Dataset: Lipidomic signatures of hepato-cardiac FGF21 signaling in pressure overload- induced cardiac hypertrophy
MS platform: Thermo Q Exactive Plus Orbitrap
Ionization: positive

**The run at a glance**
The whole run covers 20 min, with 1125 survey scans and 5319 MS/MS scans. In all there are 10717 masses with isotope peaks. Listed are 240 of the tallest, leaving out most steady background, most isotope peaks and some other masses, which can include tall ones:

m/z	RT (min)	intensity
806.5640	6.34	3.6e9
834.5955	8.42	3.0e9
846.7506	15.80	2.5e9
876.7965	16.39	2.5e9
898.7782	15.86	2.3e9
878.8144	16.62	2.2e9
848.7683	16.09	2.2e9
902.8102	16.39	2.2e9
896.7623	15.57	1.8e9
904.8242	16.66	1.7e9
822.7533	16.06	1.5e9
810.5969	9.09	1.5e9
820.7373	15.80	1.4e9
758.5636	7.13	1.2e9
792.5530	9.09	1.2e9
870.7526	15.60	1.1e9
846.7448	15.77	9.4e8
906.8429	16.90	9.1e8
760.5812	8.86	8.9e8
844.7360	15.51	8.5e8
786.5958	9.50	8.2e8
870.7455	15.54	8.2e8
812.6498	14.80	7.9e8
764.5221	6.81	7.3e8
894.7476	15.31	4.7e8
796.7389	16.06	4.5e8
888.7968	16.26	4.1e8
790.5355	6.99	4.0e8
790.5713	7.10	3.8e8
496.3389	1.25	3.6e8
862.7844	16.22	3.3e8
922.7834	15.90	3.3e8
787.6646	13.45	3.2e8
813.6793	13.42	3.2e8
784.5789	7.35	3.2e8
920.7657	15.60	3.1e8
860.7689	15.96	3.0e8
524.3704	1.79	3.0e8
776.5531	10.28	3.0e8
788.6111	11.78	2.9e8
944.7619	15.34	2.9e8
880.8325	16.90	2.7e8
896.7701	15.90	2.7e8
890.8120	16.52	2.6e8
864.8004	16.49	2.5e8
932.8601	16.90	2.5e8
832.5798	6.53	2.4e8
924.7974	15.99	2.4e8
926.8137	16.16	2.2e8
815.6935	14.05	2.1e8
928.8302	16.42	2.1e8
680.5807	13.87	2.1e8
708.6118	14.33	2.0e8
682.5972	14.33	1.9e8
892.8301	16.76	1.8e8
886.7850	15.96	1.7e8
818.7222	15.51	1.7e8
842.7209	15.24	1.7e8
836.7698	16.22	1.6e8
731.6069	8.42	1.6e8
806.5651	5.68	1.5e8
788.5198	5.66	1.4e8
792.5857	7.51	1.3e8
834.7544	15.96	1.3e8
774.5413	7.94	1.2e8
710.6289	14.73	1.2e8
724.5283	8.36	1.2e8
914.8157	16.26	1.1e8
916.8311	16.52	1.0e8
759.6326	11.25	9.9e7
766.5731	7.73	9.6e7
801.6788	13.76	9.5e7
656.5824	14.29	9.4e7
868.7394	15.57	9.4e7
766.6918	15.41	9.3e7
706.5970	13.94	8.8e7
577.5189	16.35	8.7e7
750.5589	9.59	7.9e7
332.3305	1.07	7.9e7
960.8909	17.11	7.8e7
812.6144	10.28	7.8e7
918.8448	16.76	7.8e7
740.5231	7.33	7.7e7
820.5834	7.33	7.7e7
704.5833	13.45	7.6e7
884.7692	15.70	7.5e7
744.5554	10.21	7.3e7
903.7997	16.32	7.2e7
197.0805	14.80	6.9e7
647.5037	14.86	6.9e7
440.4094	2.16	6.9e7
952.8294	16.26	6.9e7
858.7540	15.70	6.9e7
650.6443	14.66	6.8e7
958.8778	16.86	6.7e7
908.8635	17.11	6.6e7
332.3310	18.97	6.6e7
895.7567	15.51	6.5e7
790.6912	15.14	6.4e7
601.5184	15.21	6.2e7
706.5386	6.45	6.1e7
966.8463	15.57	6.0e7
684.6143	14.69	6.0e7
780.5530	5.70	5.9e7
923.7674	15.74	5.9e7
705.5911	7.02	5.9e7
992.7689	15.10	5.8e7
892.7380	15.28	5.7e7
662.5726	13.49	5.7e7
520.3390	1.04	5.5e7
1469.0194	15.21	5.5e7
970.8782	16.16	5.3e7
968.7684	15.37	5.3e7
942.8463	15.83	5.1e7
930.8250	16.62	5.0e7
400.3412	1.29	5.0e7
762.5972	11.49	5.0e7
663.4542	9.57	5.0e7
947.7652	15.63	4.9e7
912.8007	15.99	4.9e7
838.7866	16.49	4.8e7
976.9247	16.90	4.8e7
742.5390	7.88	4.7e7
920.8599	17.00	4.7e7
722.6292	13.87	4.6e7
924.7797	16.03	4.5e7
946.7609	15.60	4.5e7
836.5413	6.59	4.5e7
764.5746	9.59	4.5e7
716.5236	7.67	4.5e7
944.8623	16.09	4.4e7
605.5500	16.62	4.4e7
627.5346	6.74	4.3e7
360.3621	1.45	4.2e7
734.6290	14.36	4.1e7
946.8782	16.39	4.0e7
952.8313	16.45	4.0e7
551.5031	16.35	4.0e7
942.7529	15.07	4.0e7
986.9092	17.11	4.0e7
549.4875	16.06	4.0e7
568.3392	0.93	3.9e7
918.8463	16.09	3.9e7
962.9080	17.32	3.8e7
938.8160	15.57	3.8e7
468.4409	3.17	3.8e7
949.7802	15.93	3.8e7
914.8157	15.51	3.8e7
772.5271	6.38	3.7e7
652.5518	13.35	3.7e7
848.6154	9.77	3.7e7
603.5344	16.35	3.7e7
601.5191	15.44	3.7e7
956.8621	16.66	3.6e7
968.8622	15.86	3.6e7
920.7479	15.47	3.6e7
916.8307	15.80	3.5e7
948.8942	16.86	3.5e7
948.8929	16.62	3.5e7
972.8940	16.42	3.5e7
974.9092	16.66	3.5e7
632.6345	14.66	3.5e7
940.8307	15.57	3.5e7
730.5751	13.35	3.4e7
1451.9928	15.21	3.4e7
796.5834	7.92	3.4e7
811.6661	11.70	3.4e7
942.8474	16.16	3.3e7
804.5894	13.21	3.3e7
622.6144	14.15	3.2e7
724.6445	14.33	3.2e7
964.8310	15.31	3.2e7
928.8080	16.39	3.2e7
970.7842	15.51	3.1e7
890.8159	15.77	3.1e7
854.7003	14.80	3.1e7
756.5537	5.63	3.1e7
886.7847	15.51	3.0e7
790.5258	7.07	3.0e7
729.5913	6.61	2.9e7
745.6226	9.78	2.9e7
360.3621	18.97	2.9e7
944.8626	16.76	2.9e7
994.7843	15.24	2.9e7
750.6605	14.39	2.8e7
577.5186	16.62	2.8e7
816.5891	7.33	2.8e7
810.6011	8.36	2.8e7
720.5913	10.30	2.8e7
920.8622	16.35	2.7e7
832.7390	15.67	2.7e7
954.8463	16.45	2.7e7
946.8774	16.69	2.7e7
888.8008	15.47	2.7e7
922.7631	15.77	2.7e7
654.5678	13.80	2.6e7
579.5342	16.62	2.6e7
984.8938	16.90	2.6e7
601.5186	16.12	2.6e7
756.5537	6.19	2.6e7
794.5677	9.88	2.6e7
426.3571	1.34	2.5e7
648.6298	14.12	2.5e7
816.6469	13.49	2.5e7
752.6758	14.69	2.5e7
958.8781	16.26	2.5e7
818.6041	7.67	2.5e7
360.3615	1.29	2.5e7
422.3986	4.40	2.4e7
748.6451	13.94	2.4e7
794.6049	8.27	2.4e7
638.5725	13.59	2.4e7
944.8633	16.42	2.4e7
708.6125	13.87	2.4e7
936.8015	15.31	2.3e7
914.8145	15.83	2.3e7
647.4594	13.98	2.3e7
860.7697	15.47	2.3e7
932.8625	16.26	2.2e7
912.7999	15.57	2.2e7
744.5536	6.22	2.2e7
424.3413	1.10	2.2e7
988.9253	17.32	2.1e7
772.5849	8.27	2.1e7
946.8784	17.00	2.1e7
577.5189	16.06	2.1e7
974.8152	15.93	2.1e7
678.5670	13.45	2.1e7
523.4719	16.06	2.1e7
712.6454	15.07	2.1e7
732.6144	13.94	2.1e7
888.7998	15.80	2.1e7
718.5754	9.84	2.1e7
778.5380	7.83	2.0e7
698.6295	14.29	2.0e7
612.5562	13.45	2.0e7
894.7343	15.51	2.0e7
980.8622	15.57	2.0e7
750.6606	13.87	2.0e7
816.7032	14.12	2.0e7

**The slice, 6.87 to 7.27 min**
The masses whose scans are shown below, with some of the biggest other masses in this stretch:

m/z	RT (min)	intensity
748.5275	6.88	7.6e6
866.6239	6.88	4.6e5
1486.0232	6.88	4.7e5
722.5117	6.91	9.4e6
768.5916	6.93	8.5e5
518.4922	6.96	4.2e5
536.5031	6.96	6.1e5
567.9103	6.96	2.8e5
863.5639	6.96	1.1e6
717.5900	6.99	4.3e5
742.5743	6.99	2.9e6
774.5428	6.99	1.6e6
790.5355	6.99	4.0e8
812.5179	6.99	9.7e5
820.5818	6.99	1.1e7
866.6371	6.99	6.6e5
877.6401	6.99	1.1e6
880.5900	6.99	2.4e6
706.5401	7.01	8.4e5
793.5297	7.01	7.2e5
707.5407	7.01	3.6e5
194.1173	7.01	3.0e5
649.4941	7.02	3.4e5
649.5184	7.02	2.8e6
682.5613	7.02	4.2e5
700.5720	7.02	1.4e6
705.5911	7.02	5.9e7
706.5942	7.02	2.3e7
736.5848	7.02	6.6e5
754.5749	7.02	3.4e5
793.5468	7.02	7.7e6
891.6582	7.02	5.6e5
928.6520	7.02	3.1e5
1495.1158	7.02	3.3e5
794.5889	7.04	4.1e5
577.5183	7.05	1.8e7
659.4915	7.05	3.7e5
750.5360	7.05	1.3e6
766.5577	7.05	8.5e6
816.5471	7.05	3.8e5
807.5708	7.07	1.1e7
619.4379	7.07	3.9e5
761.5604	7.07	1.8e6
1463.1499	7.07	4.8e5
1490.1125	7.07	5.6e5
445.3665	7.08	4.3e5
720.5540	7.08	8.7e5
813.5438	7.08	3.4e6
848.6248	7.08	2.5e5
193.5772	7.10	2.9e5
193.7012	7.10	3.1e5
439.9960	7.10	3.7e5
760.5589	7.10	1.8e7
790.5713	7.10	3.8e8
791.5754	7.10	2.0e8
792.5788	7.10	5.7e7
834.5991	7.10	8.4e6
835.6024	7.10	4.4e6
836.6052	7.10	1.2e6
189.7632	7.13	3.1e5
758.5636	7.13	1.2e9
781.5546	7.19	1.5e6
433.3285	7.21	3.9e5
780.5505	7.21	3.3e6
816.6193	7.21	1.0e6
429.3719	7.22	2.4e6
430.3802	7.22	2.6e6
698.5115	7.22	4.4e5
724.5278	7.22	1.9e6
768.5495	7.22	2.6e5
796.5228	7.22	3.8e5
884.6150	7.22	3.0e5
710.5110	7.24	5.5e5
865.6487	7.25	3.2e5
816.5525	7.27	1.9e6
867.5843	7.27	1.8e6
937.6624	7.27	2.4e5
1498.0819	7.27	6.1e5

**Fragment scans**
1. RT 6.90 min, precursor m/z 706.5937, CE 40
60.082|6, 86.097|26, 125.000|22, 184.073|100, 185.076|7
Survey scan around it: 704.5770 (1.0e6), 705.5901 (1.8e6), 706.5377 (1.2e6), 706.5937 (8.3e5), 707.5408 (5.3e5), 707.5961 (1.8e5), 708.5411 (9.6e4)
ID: The ion is C39H82N2O6P+. (p = 0.97) Likely class: Sphingolipids. The selected precursor is its M+1 isotope peak. The spectrum may be mixed.

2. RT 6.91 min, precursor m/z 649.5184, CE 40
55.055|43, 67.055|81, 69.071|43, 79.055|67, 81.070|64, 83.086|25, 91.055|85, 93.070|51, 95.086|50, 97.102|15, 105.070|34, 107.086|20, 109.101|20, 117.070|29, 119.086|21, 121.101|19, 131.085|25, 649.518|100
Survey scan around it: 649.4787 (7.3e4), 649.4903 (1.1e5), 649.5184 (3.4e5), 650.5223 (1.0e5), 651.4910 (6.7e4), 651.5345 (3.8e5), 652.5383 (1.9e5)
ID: Ion C43H69O4+, likely [M+H-H2O]+ of C43H70O5; structure open. (p = 0.88). Likely class: Glycerolipids.
Fragment ions:
  649.518 precursor
  131.085 C10H11+
  121.101 C9H13+
  119.086 C9H11+
  117.070 C9H9+
  109.101 C8H13+
  107.086 C8H11+
  105.070 C8H9+
  97.102 C7H13+
  95.086 C7H11+
  93.070 C7H9+
  91.055 C7H7+
  83.086 C6H11+
  81.070 C6H9+
  79.055 C6H7+
  69.071 C5H9+
  67.055 C5H7+
  55.055 C4H7+

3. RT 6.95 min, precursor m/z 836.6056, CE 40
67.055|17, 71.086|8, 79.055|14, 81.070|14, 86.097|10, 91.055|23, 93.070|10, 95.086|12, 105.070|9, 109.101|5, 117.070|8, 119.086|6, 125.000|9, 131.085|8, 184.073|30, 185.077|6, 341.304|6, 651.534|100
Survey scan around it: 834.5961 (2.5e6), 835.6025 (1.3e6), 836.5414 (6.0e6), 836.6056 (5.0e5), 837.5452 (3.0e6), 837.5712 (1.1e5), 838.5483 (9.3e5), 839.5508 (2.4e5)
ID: Probably PC 40:6, C48H84NO8P, as [M+H]+. The selected precursor is its M+2 isotope peak. (p = 0.80) The spectrum may be mixed.

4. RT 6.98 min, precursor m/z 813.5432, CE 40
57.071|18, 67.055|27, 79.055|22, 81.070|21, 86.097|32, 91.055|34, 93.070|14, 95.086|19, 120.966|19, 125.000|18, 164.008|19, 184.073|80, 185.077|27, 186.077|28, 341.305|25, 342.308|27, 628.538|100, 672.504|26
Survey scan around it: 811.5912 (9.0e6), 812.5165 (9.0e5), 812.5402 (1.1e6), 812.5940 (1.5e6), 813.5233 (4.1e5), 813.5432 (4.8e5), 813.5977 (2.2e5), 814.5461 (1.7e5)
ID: Probably PS 38:4, C44H78NO10P, as [M+H]+. The selected precursor is its M+1 isotope peak. (p = 0.87) The spectrum may be mixed.

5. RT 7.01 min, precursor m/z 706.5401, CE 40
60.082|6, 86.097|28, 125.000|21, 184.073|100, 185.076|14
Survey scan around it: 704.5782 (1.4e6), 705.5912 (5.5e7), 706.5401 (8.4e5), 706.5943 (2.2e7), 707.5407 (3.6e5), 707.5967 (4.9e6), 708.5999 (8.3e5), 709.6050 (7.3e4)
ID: Ion C38H77NO8P+, likely [M+H]+ of C38H76NO8P; structure open. (p = 0.98). Likely class: Glycerophospholipids.
Fragment ions:
  184.073 C5H15NO4P+
  125.000 C2H6O4P+
  86.097 C5H12N+
  60.082 C3H10N+

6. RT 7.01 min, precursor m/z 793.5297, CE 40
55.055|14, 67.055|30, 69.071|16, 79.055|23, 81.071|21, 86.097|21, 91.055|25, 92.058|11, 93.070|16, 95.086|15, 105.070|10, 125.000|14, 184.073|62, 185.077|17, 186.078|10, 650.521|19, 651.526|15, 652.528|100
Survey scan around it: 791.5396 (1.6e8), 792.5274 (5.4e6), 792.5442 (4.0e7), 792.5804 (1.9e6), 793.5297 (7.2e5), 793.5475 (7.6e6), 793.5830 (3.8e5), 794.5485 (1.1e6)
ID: Fragments with one fitting formula: 105.070 C8H9+, 95.086 C7H11+, 93.070 C7H9+, 91.055 C7H7+, 86.097 C5H12N+, 81.071 C6H9+, 79.055 C6H7+, 69.071 C5H9+, 67.055 C5H7+, 55.055 C4H7+. Possible markers: 91.055 (benzyl or tropylium). No formula scored well. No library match. The spectrum may be mixed.

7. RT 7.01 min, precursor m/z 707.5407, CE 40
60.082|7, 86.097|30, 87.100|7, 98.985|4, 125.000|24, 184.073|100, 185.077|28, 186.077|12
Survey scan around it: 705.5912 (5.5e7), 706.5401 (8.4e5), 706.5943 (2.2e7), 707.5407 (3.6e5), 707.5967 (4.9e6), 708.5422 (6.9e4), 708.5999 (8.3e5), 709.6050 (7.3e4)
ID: [M+H]+ of PC 30:0, C38H76NO8P. The selected precursor is its M+1 isotope peak. (p = 0.92) The spectrum may be mixed.

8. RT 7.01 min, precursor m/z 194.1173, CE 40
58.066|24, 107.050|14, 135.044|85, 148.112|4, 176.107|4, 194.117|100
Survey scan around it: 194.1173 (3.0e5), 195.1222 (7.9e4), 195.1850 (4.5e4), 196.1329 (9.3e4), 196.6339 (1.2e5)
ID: Tentatively (4-carboxyphenyl)methyl-trimethylazanium, C[N+](C)(C)Cc1ccc(C(=O)O)cc1 (C11H16NO2, [M]+). (p = 0.58).
Fragment ions:
  194.117 precursor
  176.107 C11H14NO+
  148.112 C10H14N+
  135.044 C8H7O2+
  107.050 C7H7O+
  58.066 C3H8N+
Ranked candidates for C11H16NO2 [M]+:
  (4-carboxyphenyl)methyl-trimethylazanium, C[N+](C)(C)Cc1ccc(C(=O)O)cc1 (0.58)
  (3-carboxyphenyl)methyl-trimethylazanium, C[N+](C)(C)Cc1cccc(C(=O)O)c1 (0.06)
  something else (0.36)

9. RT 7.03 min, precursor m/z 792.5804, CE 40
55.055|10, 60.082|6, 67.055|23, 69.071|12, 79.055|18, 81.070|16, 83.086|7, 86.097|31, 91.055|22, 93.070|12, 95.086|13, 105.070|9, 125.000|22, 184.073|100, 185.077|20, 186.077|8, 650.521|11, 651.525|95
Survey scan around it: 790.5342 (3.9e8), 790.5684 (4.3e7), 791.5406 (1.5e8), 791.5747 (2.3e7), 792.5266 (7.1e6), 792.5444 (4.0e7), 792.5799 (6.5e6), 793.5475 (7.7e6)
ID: Fragments with one fitting formula: 105.070 C8H9+, 95.086 C7H11+, 93.070 C7H9+, 91.055 C7H7+, 86.097 C5H12N+, 83.086 C6H11+, 81.070 C6H9+, 79.055 C6H7+, 69.071 C5H9+, 67.055 C5H7+, 60.082 C3H10N+, 55.055 C4H7+. Possible markers: 91.055 (benzyl or tropylium). No formula scored well. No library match. The spectrum may be mixed.

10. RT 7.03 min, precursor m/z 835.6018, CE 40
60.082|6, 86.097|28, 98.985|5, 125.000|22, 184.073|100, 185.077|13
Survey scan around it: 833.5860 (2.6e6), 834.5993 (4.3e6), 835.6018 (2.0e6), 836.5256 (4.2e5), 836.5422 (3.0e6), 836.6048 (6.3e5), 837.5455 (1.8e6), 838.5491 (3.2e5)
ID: [M+H]+ of PC 40:6, C48H84NO8P. The selected precursor is its M+1 isotope peak. (p = 0.92)

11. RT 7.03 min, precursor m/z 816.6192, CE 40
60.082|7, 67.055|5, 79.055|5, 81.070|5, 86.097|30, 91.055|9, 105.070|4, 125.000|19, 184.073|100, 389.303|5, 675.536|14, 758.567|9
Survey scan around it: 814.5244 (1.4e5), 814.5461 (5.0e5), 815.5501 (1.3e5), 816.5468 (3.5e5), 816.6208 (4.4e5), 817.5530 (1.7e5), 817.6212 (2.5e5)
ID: Fragments with one fitting formula: 91.055 C7H7+, 86.097 C5H12N+, 79.055 C6H7+, 67.055 C5H7+, 60.082 C3H10N+. No formula scored well. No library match.

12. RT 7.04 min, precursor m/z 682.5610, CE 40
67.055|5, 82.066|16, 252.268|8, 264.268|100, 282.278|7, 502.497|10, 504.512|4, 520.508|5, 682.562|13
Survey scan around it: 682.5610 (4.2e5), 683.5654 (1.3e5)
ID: Probably HexCer 34:1;O2, C40H77NO8, as [M+H-H2O]+. (p = 0.78).
Fragment ions:
  682.562 precursor
  520.508 C34H66NO2+
  502.497 C34H64NO+
  282.278 C18H36NO+
  264.268 C18H34N+
  82.066 C5H8N+
  67.055 C5H7+

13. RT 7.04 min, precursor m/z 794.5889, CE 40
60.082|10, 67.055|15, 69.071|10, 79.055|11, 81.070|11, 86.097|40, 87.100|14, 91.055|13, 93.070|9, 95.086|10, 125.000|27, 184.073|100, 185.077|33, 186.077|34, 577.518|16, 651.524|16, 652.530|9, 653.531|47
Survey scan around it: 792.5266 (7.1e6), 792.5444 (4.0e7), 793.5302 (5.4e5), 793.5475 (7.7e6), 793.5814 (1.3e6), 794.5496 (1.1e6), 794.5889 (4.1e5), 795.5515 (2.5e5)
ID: Fragments with one fitting formula: 95.086 C7H11+, 93.070 C7H9+, 91.055 C7H7+, 86.097 C5H12N+, 81.070 C6H9+, 79.055 C6H7+, 69.071 C5H9+, 67.055 C5H7+, 60.082 C3H10N+. No formula scored well. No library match. The spectrum may be mixed.

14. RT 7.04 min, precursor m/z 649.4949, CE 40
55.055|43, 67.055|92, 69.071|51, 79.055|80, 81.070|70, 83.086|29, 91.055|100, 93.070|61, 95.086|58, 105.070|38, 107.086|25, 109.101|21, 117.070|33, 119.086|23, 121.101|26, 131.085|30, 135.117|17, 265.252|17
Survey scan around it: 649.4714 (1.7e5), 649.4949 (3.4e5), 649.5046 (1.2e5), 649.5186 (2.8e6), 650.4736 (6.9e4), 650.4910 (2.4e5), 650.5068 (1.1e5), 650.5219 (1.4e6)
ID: Fragments with one fitting formula: 135.117 C10H15+, 131.085 C10H11+, 121.101 C9H13+, 119.086 C9H11+, 117.070 C9H9+, 109.101 C8H13+, 107.086 C8H11+, 105.070 C8H9+, 95.086 C7H11+, 93.070 C7H9+, 91.055 C7H7+, 83.086 C6H11+, 81.070 C6H9+, 79.055 C6H7+, 69.071 C5H9+, 67.055 C5H7+, 55.055 C4H7+. Possible markers: 91.055 (benzyl or tropylium). Tentative formulas, best first: C46H65O2+ 0.25. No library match. The spectrum may be mixed.

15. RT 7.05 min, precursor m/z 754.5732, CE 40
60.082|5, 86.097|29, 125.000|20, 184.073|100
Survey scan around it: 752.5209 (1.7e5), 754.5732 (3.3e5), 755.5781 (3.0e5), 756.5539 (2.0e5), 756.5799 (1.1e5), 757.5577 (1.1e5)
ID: Tentative composition C43H81NO7P+. (p = 0.66).
Fragment ions:
  184.073 C5H15NO4P+
  125.000 C2H6O4P+
  86.097 C5H12N+
  60.082 C3H10N+

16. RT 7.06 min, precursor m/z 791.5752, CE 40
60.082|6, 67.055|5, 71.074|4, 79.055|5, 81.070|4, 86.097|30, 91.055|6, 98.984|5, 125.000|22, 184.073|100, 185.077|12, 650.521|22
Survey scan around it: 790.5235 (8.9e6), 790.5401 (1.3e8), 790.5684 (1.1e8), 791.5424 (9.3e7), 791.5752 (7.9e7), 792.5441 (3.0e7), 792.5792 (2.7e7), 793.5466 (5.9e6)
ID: Probably PC O-38:7, C46H80NO7P, as [M+H]+. The selected precursor is its M+1 isotope peak. (p = 0.87) The spectrum may be mixed.

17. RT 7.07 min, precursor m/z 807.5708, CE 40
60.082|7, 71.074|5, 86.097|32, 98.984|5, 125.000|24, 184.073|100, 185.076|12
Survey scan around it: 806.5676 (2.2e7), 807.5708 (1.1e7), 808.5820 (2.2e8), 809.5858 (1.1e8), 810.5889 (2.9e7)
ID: [M+H]+ of PC 38:6, C46H80NO8P. The selected precursor is its M+1 isotope peak. (p = 0.90)

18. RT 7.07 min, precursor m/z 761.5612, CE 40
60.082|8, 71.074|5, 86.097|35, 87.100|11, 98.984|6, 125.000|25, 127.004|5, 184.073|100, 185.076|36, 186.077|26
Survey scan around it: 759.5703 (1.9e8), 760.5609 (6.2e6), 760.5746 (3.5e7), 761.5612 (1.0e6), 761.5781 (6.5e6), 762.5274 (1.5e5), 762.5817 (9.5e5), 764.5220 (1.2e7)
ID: Fragments with one fitting formula: 127.004 C5H3O4+, 86.097 C5H12N+, 60.082 C3H10N+. No formula scored well. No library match. The spectrum may be mixed.

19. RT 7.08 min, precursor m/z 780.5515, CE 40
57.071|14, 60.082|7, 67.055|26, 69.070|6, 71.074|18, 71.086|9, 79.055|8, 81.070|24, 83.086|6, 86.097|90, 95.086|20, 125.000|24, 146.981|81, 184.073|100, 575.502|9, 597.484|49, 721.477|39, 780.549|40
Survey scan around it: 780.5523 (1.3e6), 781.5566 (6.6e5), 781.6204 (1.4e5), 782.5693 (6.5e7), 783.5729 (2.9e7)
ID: The ion is C42H80NNaO8P+. (p = 0.99). Likely class: Glycerophospholipids.
Fragment ions:
  780.549 precursor
  721.477 C39H71NaO8P+
  146.981 C2H5NaO4P+
  95.086 C7H11+
  86.097 C5H12N+
  83.086 C6H11+
  81.070 C6H9+
  79.055 C6H7+
  71.086 C5H11+
  69.070 C5H9+
  67.055 C5H7+
  60.082 C3H10N+
  57.071 C4H9+

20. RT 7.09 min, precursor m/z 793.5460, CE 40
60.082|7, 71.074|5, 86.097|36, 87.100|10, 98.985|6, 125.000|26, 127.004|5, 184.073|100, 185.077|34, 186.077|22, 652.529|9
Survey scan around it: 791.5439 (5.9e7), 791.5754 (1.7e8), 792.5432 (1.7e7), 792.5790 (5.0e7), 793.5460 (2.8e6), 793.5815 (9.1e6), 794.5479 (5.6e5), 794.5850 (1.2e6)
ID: Tentative composition C44H78N2O8P+. Another ion of the same compound would help confirm this. (p = 0.51) The spectrum may be mixed.
Fragment ions:
  184.073 C5H15NO4P+
  125.000 C2H6O4P+
  98.985 H4O4P+
  86.097 C5H12N+
  60.082 C3H10N+

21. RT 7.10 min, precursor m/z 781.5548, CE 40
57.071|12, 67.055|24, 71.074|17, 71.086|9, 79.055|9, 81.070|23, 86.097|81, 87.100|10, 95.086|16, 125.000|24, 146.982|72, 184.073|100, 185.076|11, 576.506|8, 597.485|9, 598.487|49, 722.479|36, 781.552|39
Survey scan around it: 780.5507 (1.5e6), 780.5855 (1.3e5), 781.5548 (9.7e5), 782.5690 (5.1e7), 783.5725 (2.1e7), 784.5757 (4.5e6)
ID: The ion is C42H80NNaO8P+. (p = 0.97) Likely class: Glycerophospholipids. The selected precursor is its M+1 isotope peak.

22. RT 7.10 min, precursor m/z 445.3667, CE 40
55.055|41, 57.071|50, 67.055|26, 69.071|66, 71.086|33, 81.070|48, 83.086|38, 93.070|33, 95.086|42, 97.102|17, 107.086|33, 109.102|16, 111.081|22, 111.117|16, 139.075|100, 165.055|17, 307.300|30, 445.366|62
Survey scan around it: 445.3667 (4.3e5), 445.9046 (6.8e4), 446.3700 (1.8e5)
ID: The ion is C29H49O3+. (p = 0.98).
Fragment ions:
  445.366 precursor
  307.300 C21H39O+
  165.055 C9H9O3+
  139.075 C8H11O2+
  111.117 C8H15+
  111.081 C7H11O+
  109.102 C8H13+
  107.086 C8H11+
  97.102 C7H13+
  95.086 C7H11+
  93.070 C7H9+
  83.086 C6H11+
  81.070 C6H9+
  71.086 C5H11+
  69.071 C5H9+
  67.055 C5H7+
  57.071 C4H9+
  55.055 C4H7+
Ranked candidates for C29H48O3 [M+H]+:
  CC(=CC(=O)c1c(C)c(O)c(C)c(C)c1O)CCCC(C)CCCC(C)CCCC(C)C (0.06)
  CC(=CCC1=C(C)C(=O)C2(C)OC2(C)C1=O)CCCC(C)CCCC(C)CCCC(C)C (0.03)
  Cc1c(C)c2c(c(C=O)c1O)CCC(C)(CCCC(C)CCCC(C)CCCC(C)C)O2 (0.03)
  Cc1cc2c(c(C)c1O)C(=O)CC(C)(CCCC(C)CCCC(C)CCCCC(C)C)O2 (in silico) (0.03)
  something else (0.85)

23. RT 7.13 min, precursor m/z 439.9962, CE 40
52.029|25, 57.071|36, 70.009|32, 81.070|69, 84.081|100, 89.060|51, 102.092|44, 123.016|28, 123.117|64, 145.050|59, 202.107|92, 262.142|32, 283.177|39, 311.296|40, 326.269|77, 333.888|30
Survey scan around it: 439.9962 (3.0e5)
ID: Fragments with one fitting formula: 123.117 C9H15+, 89.060 C4H9O2+, 84.081 C5H10N+, 81.070 C6H9+, 57.071 C4H9+. Possible markers: 89.060 (polyethylene glycol unit), 84.081 (lysine or pipecolate immonium). No formula scored well. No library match.

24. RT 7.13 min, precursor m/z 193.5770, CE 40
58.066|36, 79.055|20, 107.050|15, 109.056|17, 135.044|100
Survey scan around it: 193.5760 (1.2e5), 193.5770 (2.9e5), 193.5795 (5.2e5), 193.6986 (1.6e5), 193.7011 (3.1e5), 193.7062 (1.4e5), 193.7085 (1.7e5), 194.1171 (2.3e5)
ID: No formula scored well. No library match. The spectrum may be mixed.

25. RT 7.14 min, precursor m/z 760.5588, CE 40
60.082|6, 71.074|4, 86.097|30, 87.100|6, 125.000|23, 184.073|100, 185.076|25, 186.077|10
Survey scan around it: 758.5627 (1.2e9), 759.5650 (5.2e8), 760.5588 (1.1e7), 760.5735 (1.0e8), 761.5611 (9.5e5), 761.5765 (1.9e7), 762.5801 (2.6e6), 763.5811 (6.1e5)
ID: Tentative composition C40H79N3O8P+. Another ion of the same compound would help confirm this. (p = 0.64) The spectrum may be mixed.
Fragment ions:
  125.000 C2H6O4P+
  86.097 C5H12N+
  60.082 C3H10N+

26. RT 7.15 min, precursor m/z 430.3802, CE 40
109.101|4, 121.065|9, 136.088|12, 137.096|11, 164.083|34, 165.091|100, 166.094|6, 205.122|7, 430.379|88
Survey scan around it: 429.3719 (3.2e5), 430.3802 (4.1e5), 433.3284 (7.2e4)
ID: No formula scored well. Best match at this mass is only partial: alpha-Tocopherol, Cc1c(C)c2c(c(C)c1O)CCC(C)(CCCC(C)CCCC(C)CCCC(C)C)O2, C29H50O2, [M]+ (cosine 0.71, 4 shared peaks).

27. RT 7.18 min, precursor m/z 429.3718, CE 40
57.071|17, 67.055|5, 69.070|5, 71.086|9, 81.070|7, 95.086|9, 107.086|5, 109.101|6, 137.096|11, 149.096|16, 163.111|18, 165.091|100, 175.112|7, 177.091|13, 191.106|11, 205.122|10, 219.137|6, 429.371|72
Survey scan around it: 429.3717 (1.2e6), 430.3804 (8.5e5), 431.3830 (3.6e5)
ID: The ion is C29H49O2+. (p = 0.99). Likely class: Prenol lipids.
Fragment ions:
  429.371 precursor
  177.091 C11H13O2+
  175.112 C12H15O+
  165.091 C10H13O2+
  163.111 C11H15O+
  149.096 C10H13O+
  137.096 C9H13O+
  109.101 C8H13+
  107.086 C8H11+
  95.086 C7H11+
  81.070 C6H9+
  71.086 C5H11+
  69.070 C5H9+
  67.055 C5H7+
  57.071 C4H9+
Ranked candidates:
  Cc1c(C)c2c(c(C)c1O)C=CC(C)(CCCC(C)CCCC(C)CCCC(C)C)O2 as [M+H]+ (0.12)
  Tocopherylquinone, CC1=C(C)C(=O)C(CCC(C)(O)CCCC(C)CCCC(C)CCCC(C)C)=C(C)C1=O as [M+H-H2O]+ (0.09)
  Cc1c(C)c2c(c(C)c1O)CCC(C)(CCCC(C)CCCC(C)CCCC(C)(C)O)O2 as [M+H-H2O]+ (0.04)
  13-hydroxy-alpha-tocopherol, Cc1c(C)c2c(c(C)c1O)CCC(C)(CCCC(C)CCCC(C)CCCC(C)CO)O2 as [M+H-H2O]+ (0.03)
  something else (0.72)

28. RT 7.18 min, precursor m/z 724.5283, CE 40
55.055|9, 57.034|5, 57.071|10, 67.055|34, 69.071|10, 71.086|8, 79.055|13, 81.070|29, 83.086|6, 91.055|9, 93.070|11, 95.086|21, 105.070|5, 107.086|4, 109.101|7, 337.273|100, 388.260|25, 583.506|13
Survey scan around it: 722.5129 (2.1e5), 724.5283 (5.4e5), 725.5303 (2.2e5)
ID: Probably PE O-36:5, C41H74NO7P, as [M+H]+. (p = 0.86).
Fragment ions:
  388.260 C20H39NO4P+
  337.273 C21H37O3+
  109.101 C8H13+
  107.086 C8H11+
  105.070 C8H9+
  95.086 C7H11+
  93.070 C7H9+
  91.055 C7H7+
  83.086 C6H11+
  81.070 C6H9+
  79.055 C6H7+
  71.086 C5H11+
  69.071 C5H9+
  67.055 C5H7+
  57.071 C4H9+
  57.034 C3H5O+
  55.055 C4H7+

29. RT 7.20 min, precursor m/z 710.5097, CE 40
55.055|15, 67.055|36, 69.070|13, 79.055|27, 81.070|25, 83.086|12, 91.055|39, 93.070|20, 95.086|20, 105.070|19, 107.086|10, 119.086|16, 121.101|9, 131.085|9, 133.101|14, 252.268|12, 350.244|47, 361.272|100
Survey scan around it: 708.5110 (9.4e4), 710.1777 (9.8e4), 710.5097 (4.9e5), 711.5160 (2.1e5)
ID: The ion is C40H73NO7P+. (p = 0.96). Likely class: Glycerophospholipids.
Fragment ions:
  350.244 C21H34O4+•
  252.268 C17H34N+
  133.101 C10H13+
  131.085 C10H11+
  121.101 C9H13+
  119.086 C9H11+
  107.086 C8H11+
  105.070 C8H9+
  95.086 C7H11+
  93.070 C7H9+
  91.055 C7H7+
  83.086 C6H11+
  81.070 C6H9+
  79.055 C6H7+
  69.070 C5H9+
  67.055 C5H7+
  55.055 C4H7+

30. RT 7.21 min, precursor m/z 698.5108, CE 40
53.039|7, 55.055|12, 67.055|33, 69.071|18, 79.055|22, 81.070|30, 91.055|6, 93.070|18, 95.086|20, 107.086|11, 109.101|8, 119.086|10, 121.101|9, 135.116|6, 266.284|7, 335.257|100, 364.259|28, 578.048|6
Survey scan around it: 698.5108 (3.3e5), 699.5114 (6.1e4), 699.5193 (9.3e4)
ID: The ion is C39H73NO7P+. (p = 0.99). Likely class: Glycerophospholipids.
Fragment ions:
  266.284 C18H36N+
  135.116 C10H15+
  121.101 C9H13+
  119.086 C9H11+
  109.101 C8H13+
  107.086 C8H11+
  95.086 C7H11+
  93.070 C7H9+
  91.055 C7H7+
  81.070 C6H9+
  79.055 C6H7+
  69.071 C5H9+
  67.055 C5H7+
  55.055 C4H7+
  53.039 C4H5+

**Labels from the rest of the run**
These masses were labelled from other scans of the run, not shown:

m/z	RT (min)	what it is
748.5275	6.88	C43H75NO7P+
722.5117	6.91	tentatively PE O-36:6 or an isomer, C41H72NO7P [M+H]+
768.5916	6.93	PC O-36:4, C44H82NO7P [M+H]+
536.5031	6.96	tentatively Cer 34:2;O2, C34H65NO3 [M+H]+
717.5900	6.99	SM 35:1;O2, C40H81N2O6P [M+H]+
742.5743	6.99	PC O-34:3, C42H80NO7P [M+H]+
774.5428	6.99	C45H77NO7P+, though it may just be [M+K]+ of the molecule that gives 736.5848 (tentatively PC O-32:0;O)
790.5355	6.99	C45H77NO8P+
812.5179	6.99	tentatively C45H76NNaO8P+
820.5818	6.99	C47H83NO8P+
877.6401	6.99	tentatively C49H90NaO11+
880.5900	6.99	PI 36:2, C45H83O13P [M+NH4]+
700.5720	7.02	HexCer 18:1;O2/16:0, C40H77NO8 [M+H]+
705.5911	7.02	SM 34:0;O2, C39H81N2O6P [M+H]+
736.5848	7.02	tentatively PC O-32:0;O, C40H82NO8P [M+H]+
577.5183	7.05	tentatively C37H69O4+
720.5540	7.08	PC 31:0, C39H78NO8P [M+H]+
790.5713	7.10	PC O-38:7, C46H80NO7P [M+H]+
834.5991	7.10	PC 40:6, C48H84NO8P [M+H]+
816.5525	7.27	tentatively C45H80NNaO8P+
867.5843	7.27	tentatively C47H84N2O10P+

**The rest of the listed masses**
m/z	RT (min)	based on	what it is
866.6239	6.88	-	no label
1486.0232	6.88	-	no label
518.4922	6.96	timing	probably [M+H-H2O]+ of the molecule that gives 536.5031 (tentatively Cer 34:2;O2)
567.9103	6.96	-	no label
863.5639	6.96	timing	probably [M+H]+ of the molecule that gives 880.5900 (PI 36:2)
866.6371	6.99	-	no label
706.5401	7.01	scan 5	probably C38H76NO8P [M+H]+
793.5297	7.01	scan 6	no label
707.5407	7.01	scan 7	perhaps an isotope peak of C38H77NO8P+
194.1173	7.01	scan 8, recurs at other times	tentatively (4-carboxyphenyl)methyl-trimethylazanium, C11H16NO2 [M]+, usually a lab contaminant (perhaps background, or a peak's tail)
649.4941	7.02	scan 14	no label
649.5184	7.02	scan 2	probably C43H70O5 [M+H-H2O]+
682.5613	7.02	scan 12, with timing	probably [M+H-H2O]+ of the molecule that gives 700.5720 (HexCer 18:1;O2/16:0)
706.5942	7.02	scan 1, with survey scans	probably an isotope peak of 705.5911
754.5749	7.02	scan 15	tentatively C43H81NO7P+
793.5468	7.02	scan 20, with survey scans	probably an isotope peak of 790.5355, and not the ion that its scan alone suggests
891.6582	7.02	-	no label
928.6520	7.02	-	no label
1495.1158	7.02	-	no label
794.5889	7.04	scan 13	no label
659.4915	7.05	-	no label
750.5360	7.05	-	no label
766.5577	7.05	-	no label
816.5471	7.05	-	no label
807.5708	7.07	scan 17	perhaps an isotope peak of C46H81NO8P+
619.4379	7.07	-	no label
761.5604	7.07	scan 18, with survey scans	probably an isotope peak of 758.5636
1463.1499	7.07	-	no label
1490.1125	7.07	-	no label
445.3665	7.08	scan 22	C29H49O3+
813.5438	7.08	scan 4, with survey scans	probably an isotope peak of 812.5405
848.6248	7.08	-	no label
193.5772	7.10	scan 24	no label
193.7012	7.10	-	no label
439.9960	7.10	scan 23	no label
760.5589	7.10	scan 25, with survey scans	probably an isotope peak of 758.5636, and not the ion that its scan alone suggests
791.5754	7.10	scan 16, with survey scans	probably an isotope peak of 790.5713
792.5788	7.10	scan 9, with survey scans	probably an isotope peak of 790.5713
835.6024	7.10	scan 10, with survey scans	probably an isotope peak of 834.5991
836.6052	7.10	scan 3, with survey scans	probably an isotope peak of 834.5991
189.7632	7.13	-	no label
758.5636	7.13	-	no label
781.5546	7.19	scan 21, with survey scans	probably an isotope peak of 780.5505
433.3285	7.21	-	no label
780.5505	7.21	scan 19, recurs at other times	C42H80NNaO8P+ (perhaps background, or a peak's tail)
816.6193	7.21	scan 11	no label
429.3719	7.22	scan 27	C29H49O2+
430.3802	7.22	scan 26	no label
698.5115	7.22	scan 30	C39H73NO7P+
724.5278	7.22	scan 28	likely PE O-36:5, C41H74NO7P [M+H]+
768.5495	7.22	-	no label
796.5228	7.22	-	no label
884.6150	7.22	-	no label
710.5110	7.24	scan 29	C40H73NO7P+
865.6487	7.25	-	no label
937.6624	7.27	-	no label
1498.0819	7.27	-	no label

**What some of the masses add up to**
- At 6.96 min, 2 masses probably come from one molecule, tentatively Cer 34:2;O2 (C34H65NO3): 536.5031 [M+H]+ and 518.4922 [M+H-H2O]+.
- At 6.99 min, 2 masses probably come from one molecule, PI 36:2 (C45H83O13P): 880.5900 [M+NH4]+ and 863.5639 [M+H]+.
- At 7.02 min, 2 masses probably come from one molecule, HexCer 18:1;O2/16:0 (C40H77NO8): 700.5720 [M+H]+ and 682.5613 [M+H-H2O]+.